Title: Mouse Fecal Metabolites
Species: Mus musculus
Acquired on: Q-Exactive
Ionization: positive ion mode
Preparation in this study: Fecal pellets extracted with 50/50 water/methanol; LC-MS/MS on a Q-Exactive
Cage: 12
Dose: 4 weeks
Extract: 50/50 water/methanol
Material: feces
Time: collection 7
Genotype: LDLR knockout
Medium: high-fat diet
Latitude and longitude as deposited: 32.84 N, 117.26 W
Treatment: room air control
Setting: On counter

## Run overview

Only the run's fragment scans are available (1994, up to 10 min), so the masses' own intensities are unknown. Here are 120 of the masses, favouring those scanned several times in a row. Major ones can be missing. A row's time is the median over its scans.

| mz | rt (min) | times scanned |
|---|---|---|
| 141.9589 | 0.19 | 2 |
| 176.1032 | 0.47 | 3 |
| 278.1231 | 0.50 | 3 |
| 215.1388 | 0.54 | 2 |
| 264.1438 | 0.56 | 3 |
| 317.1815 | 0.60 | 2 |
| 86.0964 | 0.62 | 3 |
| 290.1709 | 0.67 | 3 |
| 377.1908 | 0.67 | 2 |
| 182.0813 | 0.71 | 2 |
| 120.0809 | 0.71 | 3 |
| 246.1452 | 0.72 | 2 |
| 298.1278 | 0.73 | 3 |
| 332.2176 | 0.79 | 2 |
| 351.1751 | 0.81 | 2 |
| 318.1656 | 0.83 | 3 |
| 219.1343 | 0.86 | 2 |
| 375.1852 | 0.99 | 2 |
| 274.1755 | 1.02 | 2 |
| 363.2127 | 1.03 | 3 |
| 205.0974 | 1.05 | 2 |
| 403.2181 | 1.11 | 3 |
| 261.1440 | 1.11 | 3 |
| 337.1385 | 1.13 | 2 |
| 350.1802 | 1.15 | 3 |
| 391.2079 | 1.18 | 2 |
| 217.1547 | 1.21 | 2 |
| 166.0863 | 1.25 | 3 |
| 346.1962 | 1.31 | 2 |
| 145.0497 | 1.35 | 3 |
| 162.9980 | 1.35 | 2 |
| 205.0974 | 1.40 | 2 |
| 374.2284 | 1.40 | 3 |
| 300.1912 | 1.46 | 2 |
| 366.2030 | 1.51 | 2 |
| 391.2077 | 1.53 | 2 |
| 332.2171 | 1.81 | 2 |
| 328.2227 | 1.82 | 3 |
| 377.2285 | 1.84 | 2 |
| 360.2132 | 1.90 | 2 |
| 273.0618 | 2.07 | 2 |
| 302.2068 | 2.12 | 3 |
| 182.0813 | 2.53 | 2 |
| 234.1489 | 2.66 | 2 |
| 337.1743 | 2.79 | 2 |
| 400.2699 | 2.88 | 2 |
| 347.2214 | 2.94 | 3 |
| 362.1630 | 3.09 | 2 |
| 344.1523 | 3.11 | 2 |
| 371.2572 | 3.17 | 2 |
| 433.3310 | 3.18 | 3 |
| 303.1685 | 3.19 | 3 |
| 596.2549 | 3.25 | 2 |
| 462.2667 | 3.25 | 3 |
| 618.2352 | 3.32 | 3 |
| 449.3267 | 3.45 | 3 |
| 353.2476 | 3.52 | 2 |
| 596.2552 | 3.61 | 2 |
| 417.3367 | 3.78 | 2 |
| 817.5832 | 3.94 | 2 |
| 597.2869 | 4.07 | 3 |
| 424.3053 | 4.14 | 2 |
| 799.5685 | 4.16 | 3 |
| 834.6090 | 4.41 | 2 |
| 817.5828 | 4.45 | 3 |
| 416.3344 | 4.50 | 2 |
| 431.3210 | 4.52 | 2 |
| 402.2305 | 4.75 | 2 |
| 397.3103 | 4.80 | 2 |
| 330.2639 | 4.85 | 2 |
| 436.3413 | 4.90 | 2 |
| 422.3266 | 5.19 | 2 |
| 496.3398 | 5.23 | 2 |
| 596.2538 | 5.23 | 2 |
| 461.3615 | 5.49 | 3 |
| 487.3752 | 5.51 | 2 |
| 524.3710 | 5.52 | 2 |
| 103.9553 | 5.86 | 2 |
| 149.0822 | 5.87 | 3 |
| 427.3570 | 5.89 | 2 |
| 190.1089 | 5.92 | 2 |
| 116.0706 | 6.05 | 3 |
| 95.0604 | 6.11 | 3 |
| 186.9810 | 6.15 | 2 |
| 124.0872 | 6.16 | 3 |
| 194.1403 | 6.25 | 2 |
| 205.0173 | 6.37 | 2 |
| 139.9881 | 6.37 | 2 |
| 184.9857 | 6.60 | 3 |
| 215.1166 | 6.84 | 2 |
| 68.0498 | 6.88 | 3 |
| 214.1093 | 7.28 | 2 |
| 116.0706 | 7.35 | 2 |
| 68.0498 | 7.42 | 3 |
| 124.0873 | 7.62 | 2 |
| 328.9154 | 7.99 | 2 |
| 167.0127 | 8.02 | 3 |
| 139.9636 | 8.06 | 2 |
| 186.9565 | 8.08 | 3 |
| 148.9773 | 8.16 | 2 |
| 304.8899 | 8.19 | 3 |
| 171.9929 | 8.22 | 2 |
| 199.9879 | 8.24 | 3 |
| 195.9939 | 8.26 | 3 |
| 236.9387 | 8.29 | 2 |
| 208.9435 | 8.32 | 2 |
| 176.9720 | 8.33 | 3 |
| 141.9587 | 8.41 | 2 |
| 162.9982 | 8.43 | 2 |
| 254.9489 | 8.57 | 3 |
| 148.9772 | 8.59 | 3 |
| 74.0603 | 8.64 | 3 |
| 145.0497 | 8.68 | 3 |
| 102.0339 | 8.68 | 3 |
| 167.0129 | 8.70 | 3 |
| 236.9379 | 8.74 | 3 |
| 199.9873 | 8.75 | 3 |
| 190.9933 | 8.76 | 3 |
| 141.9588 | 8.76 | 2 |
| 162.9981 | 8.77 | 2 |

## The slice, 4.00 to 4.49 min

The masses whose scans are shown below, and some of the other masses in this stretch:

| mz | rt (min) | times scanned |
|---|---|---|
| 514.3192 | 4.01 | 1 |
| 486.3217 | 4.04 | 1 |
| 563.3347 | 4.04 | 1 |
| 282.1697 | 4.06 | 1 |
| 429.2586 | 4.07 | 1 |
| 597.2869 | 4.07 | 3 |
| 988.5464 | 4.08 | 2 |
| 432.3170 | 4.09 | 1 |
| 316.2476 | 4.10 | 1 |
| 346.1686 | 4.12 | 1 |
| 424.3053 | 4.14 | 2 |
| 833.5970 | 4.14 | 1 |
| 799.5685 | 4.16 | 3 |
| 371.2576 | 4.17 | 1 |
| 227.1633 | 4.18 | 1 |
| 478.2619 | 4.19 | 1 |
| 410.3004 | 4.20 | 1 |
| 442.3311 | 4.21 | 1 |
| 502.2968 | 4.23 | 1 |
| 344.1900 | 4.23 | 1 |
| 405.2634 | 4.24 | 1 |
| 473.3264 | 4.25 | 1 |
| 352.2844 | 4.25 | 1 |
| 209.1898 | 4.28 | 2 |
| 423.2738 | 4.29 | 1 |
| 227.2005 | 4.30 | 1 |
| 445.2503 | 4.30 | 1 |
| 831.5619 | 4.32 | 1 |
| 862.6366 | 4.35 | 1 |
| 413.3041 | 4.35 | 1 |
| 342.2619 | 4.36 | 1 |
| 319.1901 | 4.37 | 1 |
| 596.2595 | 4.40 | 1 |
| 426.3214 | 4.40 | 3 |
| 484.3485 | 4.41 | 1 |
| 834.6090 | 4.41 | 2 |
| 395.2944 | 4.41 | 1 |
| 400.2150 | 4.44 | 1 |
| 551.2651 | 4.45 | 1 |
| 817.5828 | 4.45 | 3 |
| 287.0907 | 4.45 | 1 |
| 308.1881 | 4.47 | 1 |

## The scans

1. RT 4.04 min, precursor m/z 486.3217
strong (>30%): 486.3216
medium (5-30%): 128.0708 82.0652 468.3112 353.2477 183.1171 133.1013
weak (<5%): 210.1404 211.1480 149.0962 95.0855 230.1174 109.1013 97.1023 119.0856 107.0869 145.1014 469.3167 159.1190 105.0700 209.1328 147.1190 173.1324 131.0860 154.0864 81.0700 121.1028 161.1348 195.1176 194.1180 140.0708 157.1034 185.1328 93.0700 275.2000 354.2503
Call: Composition C29H44NO5+; not identified further.
Peaks: 81.0700 C6H9+ | 82.0652 C5H8N+ | 93.0700 C7H9+ | 95.0855 C7H11+ | 97.1023 C7H13+ | 105.0700 C8H9+ | 109.1013 C8H13+ | 119.0856 C9H11+ | 128.0708 C6H10NO2+ | 131.0860 C10H11+ | 133.1013 C10H13+ | 140.0708 C7H10NO2+ | 145.1014 C11H13+ | 149.0962 C10H13O+ | 154.0864 C8H12NO2+ | 173.1324 C13H17+ | 183.1171 C14H15+ | 185.1328 C14H17+ | 194.1180 C11H16NO2+ | 195.1176 C15H15+ | 209.1328 C16H17+ | 210.1404 C16H18+• | 211.1480 C16H19+ | 230.1174 C14H16NO2+ | 275.2000 C18H27O2+ | 353.2477 C24H33O2+ (loss of C5H11NO3) | 468.3112 C29H42NO4+ (loss of H2O) | 486.3216 C29H44NO5+ precursor

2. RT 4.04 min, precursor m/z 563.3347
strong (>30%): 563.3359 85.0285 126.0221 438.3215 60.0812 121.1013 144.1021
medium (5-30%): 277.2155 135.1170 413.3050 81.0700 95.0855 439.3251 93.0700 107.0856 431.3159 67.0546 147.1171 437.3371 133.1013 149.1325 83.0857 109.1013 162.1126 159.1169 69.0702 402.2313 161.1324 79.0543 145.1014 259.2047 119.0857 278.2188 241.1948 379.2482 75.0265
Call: C27H51N2O8S+; most likely C27H50N2O8S as [M+H]+. No structure assigned.
Peaks: 60.0812 C3H10N+ | 67.0546 C5H7+ | 69.0702 C5H9+ | 75.0265 C3H7S+ | 79.0543 C6H7+ | 81.0700 C6H9+ | 83.0857 C6H11+ | 85.0285 C4H5O2+ | 93.0700 C7H9+ | 95.0855 C7H11+ | 107.0856 C8H11+ | 109.1013 C8H13+ | 119.0857 C9H11+ | 121.1013 C9H13+ | 126.0221 C2H8NO3S+ | 133.1013 C10H13+ | 135.1170 C10H15+ | 144.1021 C7H14NO2+ | 145.1014 C11H13+ | 147.1171 C11H15+ | 149.1325 C11H17+ | 159.1169 C12H15+ | 161.1324 C12H17+ | 162.1126 C7H16NO3+ | 241.1948 C18H25+ | 259.2047 C18H27O+ | 277.2155 C18H29O2+ | 379.2482 C22H35O5+ | 402.2313 C20H36NO5S+ (loss of C7H15NO3) | 431.3159 C24H47O4S+ (loss of C3H4N2O4) | 437.3371 C25H45N2O4+ (loss of C2H6O4S) | 563.3359 C27H51N2O8S+ precursor
Structure candidates for C27H50N2O8S [M+H]+, most likely first: C[N+](C)(C)CC(CC(=O)[O-])OC(=O)CCCCCCCC=CCCCCCCCC(=O)NCCS(=O)(=O)O (in silico): 0.19 | something else: 0.81

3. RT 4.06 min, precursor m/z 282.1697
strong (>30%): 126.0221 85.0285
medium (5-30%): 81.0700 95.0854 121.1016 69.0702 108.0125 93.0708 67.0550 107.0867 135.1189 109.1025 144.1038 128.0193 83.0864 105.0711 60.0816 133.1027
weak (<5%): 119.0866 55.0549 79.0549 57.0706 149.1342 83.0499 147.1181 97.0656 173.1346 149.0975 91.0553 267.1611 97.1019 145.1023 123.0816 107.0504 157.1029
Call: Low-mass fragments fit 121.1016 C9H13+, 107.0867 C8H11+, 105.0711 C8H9+, 95.0854 C7H11+, 93.0708 C7H9+, 85.0285 C4H5O2+, 83.0864 C6H11+, 81.0700 C6H9+, 69.0702 C5H9+, 67.0550 C5H7+, 60.0816 C3H10N+.

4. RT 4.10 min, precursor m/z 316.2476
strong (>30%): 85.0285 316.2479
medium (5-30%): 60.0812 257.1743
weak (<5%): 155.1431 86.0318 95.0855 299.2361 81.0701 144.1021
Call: Lipid CAR 10:0 (C17H33NO4, [M+H]+), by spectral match. (acylcarnitine).
Peaks: 60.0812 C3H10N+ | 81.0701 C6H9+ | 85.0285 C4H5O2+ | 95.0855 C7H11+ | 144.1021 C7H14NO2+ (loss of C10H20O2) | 155.1431 C10H19O+ (loss of C7H15NO3) | 257.1743 C14H25O4+ (loss of C3H9N) | 316.2479 C17H34NO4+ precursor

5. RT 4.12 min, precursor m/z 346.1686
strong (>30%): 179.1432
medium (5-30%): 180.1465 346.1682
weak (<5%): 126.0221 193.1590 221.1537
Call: Composition C16H28NO5S+; not identified further.
Peaks: 126.0221 C2H8NO3S+ | 179.1432 C12H19O+ (loss of C4H9NO4S) | 346.1682 C16H28NO5S+ precursor

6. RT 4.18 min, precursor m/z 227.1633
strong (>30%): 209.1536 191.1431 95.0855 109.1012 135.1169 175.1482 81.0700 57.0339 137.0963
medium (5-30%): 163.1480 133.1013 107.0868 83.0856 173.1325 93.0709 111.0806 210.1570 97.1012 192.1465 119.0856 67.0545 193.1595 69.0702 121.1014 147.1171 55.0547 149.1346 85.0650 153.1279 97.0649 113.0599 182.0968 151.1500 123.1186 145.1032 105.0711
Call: Composition C13H23O3+; not identified further.
Peaks: 55.0547 C4H7+ (loss of C9H16O3) | 57.0339 C3H5O+ (loss of C10H18O2) | 67.0545 C5H7+ (loss of C8H16O3) | 69.0702 C5H9+ (loss of C8H14O3) | 81.0700 C6H9+ (loss of C7H14O3) | 83.0856 C6H11+ (loss of C7H12O3) | 85.0650 C5H9O+ (loss of C8H14O2) | 93.0709 C7H9+ (loss of C6H14O3) | 95.0855 C7H11+ (loss of C6H12O3) | 97.0649 C6H9O+ (loss of C7H14O2) | 97.1012 C7H13+ (loss of C6H10O3) | 105.0711 C8H9+ | 107.0868 C8H11+ (loss of C5H12O3) | 109.1012 C8H13+ (loss of C5H10O3) | 111.0806 C7H11O+ (loss of C6H12O2) | 113.0599 C6H9O2+ (loss of C7H14O) | 119.0856 C9H11+ | 121.1014 C9H13+ (loss of C4H10O3) | 133.1013 C10H13+ | 135.1169 C10H15+ (loss of C3H8O3) | 137.0963 C9H13O+ (loss of C4H10O2) | 147.1171 C11H15+ | 153.1279 C10H17O+ (loss of C3H6O2) | 163.1480 C12H19+ (loss of CH2O2 + H2O) | 173.1325 C13H17+ (loss of 3 H2O) | 191.1431 C13H19O+ (loss of 2 H2O) | 209.1536 C13H21O2+ (loss of H2O)
Structure candidates, most likely first: oxacyclotetradecane-2,10-dione, O=C1CCCCCCCC(=O)OCCCC1 as [M+H]+: 0.05 | oxacyclotetradecane-2,12-dione, O=C1CCCCCCCCCC(=O)OCC1 as [M+H]+: 0.04 | Brassylic acid, O=C(O)CCCCCCCCCCCC(=O)O as [M+H-H2O]+: 0.03 | something else: 0.88

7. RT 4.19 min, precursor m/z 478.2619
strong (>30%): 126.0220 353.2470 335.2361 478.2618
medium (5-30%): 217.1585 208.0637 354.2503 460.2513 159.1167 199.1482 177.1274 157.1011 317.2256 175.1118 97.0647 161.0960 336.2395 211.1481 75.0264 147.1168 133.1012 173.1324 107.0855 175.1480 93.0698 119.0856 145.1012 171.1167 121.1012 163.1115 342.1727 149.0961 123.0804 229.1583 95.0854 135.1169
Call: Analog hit: taurohyocholic acid | CC(CCC(=O)NCCS(=O)(=O)O)C1CCC2C3C(O)C(O)C4CC(O)CCC4(C)C3CCC12C | [M+H-2H2O]+ | delta -2.0157 | -H2. Ion formula C26H40NO5S+. The formula is firmer than the structure.
Peaks: 93.0698 C7H9+ | 95.0854 C7H11+ | 107.0855 C8H11+ | 119.0856 C9H11+ | 121.1012 C9H13+ | 123.0804 C8H11O+ | 126.0220 C2H8NO3S+ | 133.1012 C10H13+ | 135.1169 C10H15+ | 145.1012 C11H13+ | 147.1168 C11H15+ | 157.1011 C12H13+ | 159.1167 C12H15+ | 161.0960 C11H13O+ | 163.1115 C11H15O+ | 171.1167 C13H15+ | 173.1324 C13H17+ | 175.1118 C12H15O+ | 175.1480 C13H19+ | 177.1274 C12H17O+ | 199.1482 C15H19+ | 208.0637 C7H14NO4S+ | 211.1481 C16H19+ | 317.2256 C24H29+ | 335.2361 C24H31O+ | 353.2470 C24H33O2+ (loss of C2H7NO3S) | 460.2513 C26H38NO4S+ (loss of H2O) | 478.2618 C26H40NO5S+ precursor

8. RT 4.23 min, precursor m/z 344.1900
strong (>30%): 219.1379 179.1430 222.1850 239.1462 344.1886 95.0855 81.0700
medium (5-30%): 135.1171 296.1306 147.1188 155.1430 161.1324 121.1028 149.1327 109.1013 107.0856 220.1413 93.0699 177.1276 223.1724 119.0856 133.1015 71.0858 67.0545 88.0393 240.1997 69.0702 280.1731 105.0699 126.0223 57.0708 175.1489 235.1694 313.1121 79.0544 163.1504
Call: Composition C17H30NO4S+; not identified further.
Peaks: 57.0708 C4H9+ | 67.0545 C5H7+ | 69.0702 C5H9+ | 71.0858 C5H11+ | 79.0544 C6H7+ | 81.0700 C6H9+ | 88.0393 C3H6NO2+ | 93.0699 C7H9+ | 95.0855 C7H11+ | 105.0699 C8H9+ | 107.0856 C8H11+ | 109.1013 C8H13+ | 119.0856 C9H11+ | 126.0223 C2H8NO3S+ | 133.1015 C10H13+ | 135.1171 C10H15+ | 149.1327 C11H17+ (loss of C6H13NO4S) | 155.1430 C10H19O+ (loss of C7H11NO3S) | 161.1324 C12H17+ (loss of C5H13NO4S) | 175.1489 C13H19+ (loss of C4H11NO4S) | 177.1276 C12H17O+ (loss of C5H13NO3S) | 179.1430 C12H19O+ (loss of C5H11NO3S) | 219.1379 C14H19O2+ | 222.1850 C14H24NO+ (loss of C3H6O3S) | 235.1694 C15H23O2+ (loss of C2H7NO2S) | 239.1462 C14H23OS+ (loss of C3H7NO3) | 280.1731 C16H26NOS+ (loss of CH2O2 + H2O) | 296.1306 C15H22NO3S+ | 344.1886 C17H30NO4S+ precursor

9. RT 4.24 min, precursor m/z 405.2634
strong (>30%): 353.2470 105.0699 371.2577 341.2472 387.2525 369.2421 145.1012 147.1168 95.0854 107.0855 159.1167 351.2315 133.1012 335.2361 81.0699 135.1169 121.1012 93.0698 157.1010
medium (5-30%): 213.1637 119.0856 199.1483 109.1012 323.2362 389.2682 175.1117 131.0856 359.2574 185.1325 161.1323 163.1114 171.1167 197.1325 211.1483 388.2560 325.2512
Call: Level 3: related to the [M+H]+ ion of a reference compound, COC(=O)CCC(C)C1CCC2C3C(=O)C(O)C4CC(O)CCC4(C)C3CCC12C, with -CH4 (-16.0313 Da). Ion C24H37O5+, neutral C24H36O5. The scaffold is a hypothesis.
Peaks: 81.0699 C6H9+ | 93.0698 C7H9+ | 95.0854 C7H11+ | 105.0699 C8H9+ | 107.0855 C8H11+ | 109.1012 C8H13+ | 119.0856 C9H11+ | 121.1012 C9H13+ | 131.0856 C10H11+ | 133.1012 C10H13+ | 135.1169 C10H15+ | 145.1012 C11H13+ | 147.1168 C11H15+ | 157.1010 C12H13+ | 159.1167 C12H15+ | 161.1323 C12H17+ | 163.1114 C11H15O+ | 171.1167 C13H15+ | 175.1117 C12H15O+ | 185.1325 C14H17+ | 197.1325 C15H17+ | 199.1483 C15H19+ | 211.1483 C16H19+ (loss of C8H18O5) | 213.1637 C16H21+ (loss of C8H16O5) | 325.2512 C23H33O+ (loss of CH4O4) | 341.2472 C23H33O2+ (loss of CH2O2 + H2O) | 351.2315 C24H31O2+ (loss of 3 H2O) | 369.2421 C24H33O3+ (loss of 2 H2O) | 387.2525 C24H35O4+ (loss of H2O)

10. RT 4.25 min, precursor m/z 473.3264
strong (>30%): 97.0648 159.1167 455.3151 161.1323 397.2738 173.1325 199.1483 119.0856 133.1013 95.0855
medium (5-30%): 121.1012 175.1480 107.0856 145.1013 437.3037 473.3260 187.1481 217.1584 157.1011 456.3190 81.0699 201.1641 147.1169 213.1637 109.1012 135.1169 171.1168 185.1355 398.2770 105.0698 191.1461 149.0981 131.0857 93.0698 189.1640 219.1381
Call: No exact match. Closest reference: Asiatic Acid, CC1CCC2(C(=O)O)CCC3(C)C(=CCC4C5(C)CC(O)C(O)C(C)(CO)C5CCC43C)C2C1C ([M+H-H2O]+ 471.3469), shifted by +1.9793 (+O -CH2). That gives C29H45O5+. Treat the relationship as a lead only.
Peaks: 81.0699 C6H9+ | 93.0698 C7H9+ | 95.0855 C7H11+ | 97.0648 C6H9O+ | 105.0698 C8H9+ | 107.0856 C8H11+ | 109.1012 C8H13+ | 119.0856 C9H11+ | 121.1012 C9H13+ | 131.0857 C10H11+ | 133.1013 C10H13+ | 135.1169 C10H15+ | 145.1013 C11H13+ | 147.1169 C11H15+ | 157.1011 C12H13+ | 159.1167 C12H15+ | 161.1323 C12H17+ | 171.1168 C13H15+ | 173.1325 C13H17+ | 175.1480 C13H19+ | 187.1481 C14H19+ | 189.1640 C14H21+ | 199.1483 C15H19+ | 201.1641 C15H21+ | 213.1637 C16H21+ | 217.1584 C15H21O+ | 437.3037 C29H41O3+ (loss of 2 H2O) | 455.3151 C29H43O4+ (loss of H2O) | 473.3260 C29H45O5+ precursor

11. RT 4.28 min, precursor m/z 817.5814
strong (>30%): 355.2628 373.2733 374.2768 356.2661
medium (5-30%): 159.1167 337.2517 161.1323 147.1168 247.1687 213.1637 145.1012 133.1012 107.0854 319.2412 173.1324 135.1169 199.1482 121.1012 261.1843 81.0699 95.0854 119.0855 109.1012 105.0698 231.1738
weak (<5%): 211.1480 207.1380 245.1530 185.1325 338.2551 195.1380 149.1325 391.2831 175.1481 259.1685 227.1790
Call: Composition C48H81O10+; not identified further. Class: Steroids and steroid derivatives.
Peaks: 81.0699 C6H9+ | 95.0854 C7H11+ | 105.0698 C8H9+ | 107.0854 C8H11+ | 109.1012 C8H13+ | 119.0855 C9H11+ | 121.1012 C9H13+ | 133.1012 C10H13+ | 135.1169 C10H15+ | 145.1012 C11H13+ | 147.1168 C11H15+ | 159.1167 C12H15+ | 161.1323 C12H17+ | 173.1324 C13H17+ | 185.1325 C14H17+ | 195.1380 C12H19O2+ | 199.1482 C15H19+ | 207.1380 C13H19O2+ | 211.1480 C16H19+ | 213.1637 C16H21+ | 231.1738 C16H23O+ | 245.1530 C16H21O2+ | 247.1687 C16H23O2+ | 261.1843 C17H25O2+ | 319.2412 C24H31+ | 337.2517 C24H33O+ | 355.2628 C24H35O2+ | 373.2733 C24H37O3+

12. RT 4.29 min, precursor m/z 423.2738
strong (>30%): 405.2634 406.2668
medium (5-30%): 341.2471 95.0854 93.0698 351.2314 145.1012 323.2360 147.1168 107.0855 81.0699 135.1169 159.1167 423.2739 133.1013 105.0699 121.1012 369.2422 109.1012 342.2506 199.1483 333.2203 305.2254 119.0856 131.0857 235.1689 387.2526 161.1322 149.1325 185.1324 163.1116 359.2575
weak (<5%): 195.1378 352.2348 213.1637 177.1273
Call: C24H39O6+; most likely C24H38O6 as [M+H]+. No structure assigned.
Peaks: 81.0699 C6H9+ | 93.0698 C7H9+ | 95.0854 C7H11+ | 105.0699 C8H9+ | 107.0855 C8H11+ | 109.1012 C8H13+ | 119.0856 C9H11+ | 121.1012 C9H13+ | 131.0857 C10H11+ | 133.1013 C10H13+ | 135.1169 C10H15+ | 145.1012 C11H13+ | 147.1168 C11H15+ | 149.1325 C11H17+ | 159.1167 C12H15+ | 161.1322 C12H17+ | 163.1116 C11H15O+ | 177.1273 C12H17O+ | 185.1324 C14H17+ | 195.1378 C12H19O2+ | 199.1483 C15H19+ | 213.1637 C16H21+ | 235.1689 C15H23O2+ (loss of C9H16O4) | 305.2254 C23H29+ | 323.2360 C23H31O+ | 333.2203 C24H29O+ | 341.2471 C23H33O2+ | 351.2314 C24H31O2+ | 359.2575 C23H35O3+ (loss of CH2O2 + H2O) | 369.2422 C24H33O3+ (loss of 3 H2O) | 387.2526 C24H35O4+ (loss of 2 H2O) | 405.2634 C24H37O5+ (loss of H2O) | 423.2739 C24H39O6+ precursor

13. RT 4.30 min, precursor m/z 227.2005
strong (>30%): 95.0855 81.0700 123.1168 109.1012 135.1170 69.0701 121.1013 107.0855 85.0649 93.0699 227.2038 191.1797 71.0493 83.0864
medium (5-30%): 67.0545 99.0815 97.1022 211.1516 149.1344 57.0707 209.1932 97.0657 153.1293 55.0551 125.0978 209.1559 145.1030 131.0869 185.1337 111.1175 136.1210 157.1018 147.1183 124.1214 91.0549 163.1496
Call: C14H27O2+; most likely C14H26O2 as [M+H]+. No structure assigned.
Peaks: 55.0551 C4H7+ (loss of C10H20O2) | 57.0707 C4H9+ (loss of C10H18O2) | 67.0545 C5H7+ (loss of C9H20O2) | 69.0701 C5H9+ (loss of C9H18O2) | 71.0493 C4H7O+ (loss of C10H20O) | 81.0700 C6H9+ (loss of C8H18O2) | 83.0864 C6H11+ (loss of C8H16O2) | 85.0649 C5H9O+ (loss of C9H18O) | 91.0549 C7H7+ | 93.0699 C7H9+ | 95.0855 C7H11+ (loss of C7H16O2) | 97.0657 C6H9O+ (loss of C8H18O) | 97.1022 C7H13+ (loss of C7H14O2) | 99.0815 C6H11O+ (loss of C8H16O) | 107.0855 C8H11+ | 109.1012 C8H13+ (loss of C6H14O2) | 111.1175 C8H15+ (loss of C6H12O2) | 121.1013 C9H13+ | 123.1168 C9H15+ (loss of C5H12O2) | 191.1797 C14H23+ (loss of 2 H2O)
Structure candidates for C14H26O2 [M+H]+, most likely first: oxacyclopentadecan-8-one, O=C1CCCCCCCOCCCCCC1: 0.06 | 14-hydroxytetradec-9-en-2-one, CC(=O)CCCCCCC=CCCCCO: 0.05 | tetradeca-5,9-diene-1,14-diol, OCCCCC=CCCC=CCCCCO: 0.04 | something else: 0.85

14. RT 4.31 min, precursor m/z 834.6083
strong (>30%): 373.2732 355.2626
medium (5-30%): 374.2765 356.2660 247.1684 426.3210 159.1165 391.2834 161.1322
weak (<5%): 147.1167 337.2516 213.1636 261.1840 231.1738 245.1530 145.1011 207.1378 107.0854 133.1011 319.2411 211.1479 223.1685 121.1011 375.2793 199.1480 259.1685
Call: Composition C48H84NO10+; not identified further.
Peaks: 147.1167 C11H15+ | 159.1165 C12H15+ | 161.1322 C12H17+ | 213.1636 C16H21+ | 231.1738 C16H23O+ | 247.1684 C16H23O2+ | 261.1840 C17H25O2+ | 337.2516 C24H33O+ | 355.2626 C24H35O2+ | 373.2732 C24H37O3+ | 391.2834 C24H39O4+ | 426.3210 C24H44NO5+

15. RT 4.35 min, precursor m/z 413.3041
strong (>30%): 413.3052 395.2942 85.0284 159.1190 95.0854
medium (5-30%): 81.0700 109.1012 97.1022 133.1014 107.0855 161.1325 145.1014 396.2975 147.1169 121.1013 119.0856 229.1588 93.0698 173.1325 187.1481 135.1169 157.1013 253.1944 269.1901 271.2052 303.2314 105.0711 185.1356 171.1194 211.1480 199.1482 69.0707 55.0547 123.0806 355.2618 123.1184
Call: Composition C27H41O3+; not identified further. Class: Steroids and steroid derivatives.
Peaks: 55.0547 C4H7+ | 69.0707 C5H9+ | 81.0700 C6H9+ | 85.0284 C4H5O2+ | 93.0698 C7H9+ | 95.0854 C7H11+ | 97.1022 C7H13+ | 105.0711 C8H9+ | 107.0855 C8H11+ | 109.1012 C8H13+ | 119.0856 C9H11+ | 121.1013 C9H13+ | 123.0806 C8H11O+ | 133.1014 C10H13+ | 135.1169 C10H15+ | 145.1014 C11H13+ | 147.1169 C11H15+ | 157.1013 C12H13+ | 161.1325 C12H17+ | 173.1325 C13H17+ | 187.1481 C14H19+ | 199.1482 C15H19+ | 211.1480 C16H19+ | 229.1588 C16H21O+ (loss of C11H20O2) | 253.1944 C19H25+ (loss of C8H16O3) | 269.1901 C19H25O+ (loss of C8H16O2) | 271.2052 C19H27O+ (loss of C8H14O2) | 303.2314 C20H31O2+ (loss of C7H10O) | 355.2618 C24H35O2+ (loss of C3H6O) | 395.2942 C27H39O2+ (loss of H2O) | 413.3052 C27H41O3+ precursor

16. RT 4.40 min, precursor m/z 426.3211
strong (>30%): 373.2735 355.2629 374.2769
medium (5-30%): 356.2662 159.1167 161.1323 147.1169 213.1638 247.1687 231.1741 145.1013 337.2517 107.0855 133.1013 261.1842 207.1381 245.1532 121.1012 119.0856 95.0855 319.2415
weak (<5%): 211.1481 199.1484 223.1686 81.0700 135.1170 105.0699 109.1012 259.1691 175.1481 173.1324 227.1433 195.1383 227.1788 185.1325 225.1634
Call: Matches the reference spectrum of cholic acid. Formula C24H40O5, ion [M+NH4]+, structure CC12CCC(O)CC1CC(O)C1C2CC(O)C2(C)C(C(C)CCC(=O)O)CCC12.
Peaks: 81.0700 C6H9+ | 95.0855 C7H11+ | 105.0699 C8H9+ | 107.0855 C8H11+ | 119.0856 C9H11+ | 121.1012 C9H13+ | 133.1013 C10H13+ | 135.1170 C10H15+ | 145.1013 C11H13+ | 147.1169 C11H15+ | 159.1167 C12H15+ | 161.1323 C12H17+ | 173.1324 C13H17+ | 185.1325 C14H17+ | 199.1484 C15H19+ | 213.1638 C16H21+ | 227.1433 C16H19O+ | 227.1788 C17H23+ | 337.2517 C24H33O+ | 355.2629 C24H35O2+ | 373.2735 C24H37O3+ (loss of 2 H2O + NH3)

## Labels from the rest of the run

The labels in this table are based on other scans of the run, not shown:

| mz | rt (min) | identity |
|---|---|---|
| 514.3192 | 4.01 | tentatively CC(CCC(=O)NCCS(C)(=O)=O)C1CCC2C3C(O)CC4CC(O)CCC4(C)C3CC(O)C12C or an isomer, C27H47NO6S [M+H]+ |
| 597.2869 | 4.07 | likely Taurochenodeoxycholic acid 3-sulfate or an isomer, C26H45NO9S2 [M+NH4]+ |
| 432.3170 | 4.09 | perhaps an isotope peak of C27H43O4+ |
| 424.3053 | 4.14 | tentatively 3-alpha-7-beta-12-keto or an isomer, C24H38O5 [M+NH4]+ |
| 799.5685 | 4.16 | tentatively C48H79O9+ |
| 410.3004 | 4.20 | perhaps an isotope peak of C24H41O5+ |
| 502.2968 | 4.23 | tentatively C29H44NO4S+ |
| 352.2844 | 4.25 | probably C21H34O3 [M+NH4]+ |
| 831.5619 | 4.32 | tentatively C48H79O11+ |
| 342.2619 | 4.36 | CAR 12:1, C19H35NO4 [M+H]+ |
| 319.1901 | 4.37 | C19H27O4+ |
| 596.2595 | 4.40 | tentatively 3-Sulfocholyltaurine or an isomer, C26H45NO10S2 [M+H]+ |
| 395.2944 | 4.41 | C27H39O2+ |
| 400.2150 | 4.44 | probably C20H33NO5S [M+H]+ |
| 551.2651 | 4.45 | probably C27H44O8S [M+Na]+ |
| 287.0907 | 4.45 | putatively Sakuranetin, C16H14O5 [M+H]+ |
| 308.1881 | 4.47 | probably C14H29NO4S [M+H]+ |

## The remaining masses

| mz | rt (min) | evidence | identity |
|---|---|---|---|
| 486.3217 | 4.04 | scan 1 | C29H44NO5+ |
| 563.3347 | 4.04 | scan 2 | probably C27H50N2O8S [M+H]+ |
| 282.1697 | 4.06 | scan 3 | unlabelled |
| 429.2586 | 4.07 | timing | probably [M+Na]+ of the molecule that gives 424.3053 (tentatively 3-alpha-7-beta-12-keto or an isomer) |
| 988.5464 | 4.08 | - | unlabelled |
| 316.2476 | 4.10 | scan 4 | putatively CAR 10:0, C17H33NO4 [M+H]+ |
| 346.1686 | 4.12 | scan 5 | C16H28NO5S+ |
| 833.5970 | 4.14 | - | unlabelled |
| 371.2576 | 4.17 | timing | probably [M+H-2H2O]+ of the molecule that gives 424.3053 (tentatively 3-alpha-7-beta-12-keto or an isomer) |
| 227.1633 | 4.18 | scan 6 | C13H23O3+ |
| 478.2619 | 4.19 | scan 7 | C26H40NO5S+ |
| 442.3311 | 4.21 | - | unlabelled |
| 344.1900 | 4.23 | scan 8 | C17H30NO4S+ |
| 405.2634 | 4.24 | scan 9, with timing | probably [M+H-H2O]+ of the molecule that gives 423.2738 (C24H38O6) |
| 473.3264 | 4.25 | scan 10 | C29H45O5+ |
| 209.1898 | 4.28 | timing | probably [M+H-H2O]+ of the molecule that gives 227.2005 (C14H26O2) |
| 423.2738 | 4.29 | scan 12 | probably C24H38O6 [M+H]+ |
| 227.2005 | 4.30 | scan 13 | probably C14H26O2 [M+H]+ |
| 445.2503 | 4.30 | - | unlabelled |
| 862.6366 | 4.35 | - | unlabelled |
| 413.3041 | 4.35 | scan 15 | C27H41O3+ |
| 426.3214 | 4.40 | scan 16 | putatively cholic acid, C24H40O5 [M+NH4]+ |
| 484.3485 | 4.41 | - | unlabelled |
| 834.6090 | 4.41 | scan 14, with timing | probably [2M+NH4]+ of the molecule that gives 426.3214 (putatively cholic acid) |
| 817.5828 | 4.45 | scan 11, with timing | probably [2M+H]+ of the molecule that gives 426.3214 (putatively cholic acid) |

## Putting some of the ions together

- At 4.14 min, 3 masses probably come from one molecule, tentatively 3-alpha-7-beta-12-keto or an isomer (C24H38O5): 424.3053 [M+NH4]+, 429.2586 [M+Na]+ and 371.2576 [M+H-2H2O]+.
- At 4.29 min, 2 masses probably come from one molecule, C24H38O6: 423.2738 [M+H]+ and 405.2634 [M+H-H2O]+.
- At 4.30 min, 2 masses probably come from one molecule, C14H26O2: 227.2005 [M+H]+ and 209.1898 [M+H-H2O]+.
- At 4.40 min, 3 masses probably come from one molecule, putatively cholic acid (C24H40O5): 426.3214 [M+NH4]+, 817.5828 [2M+H]+ and 834.6090 [2M+NH4]+.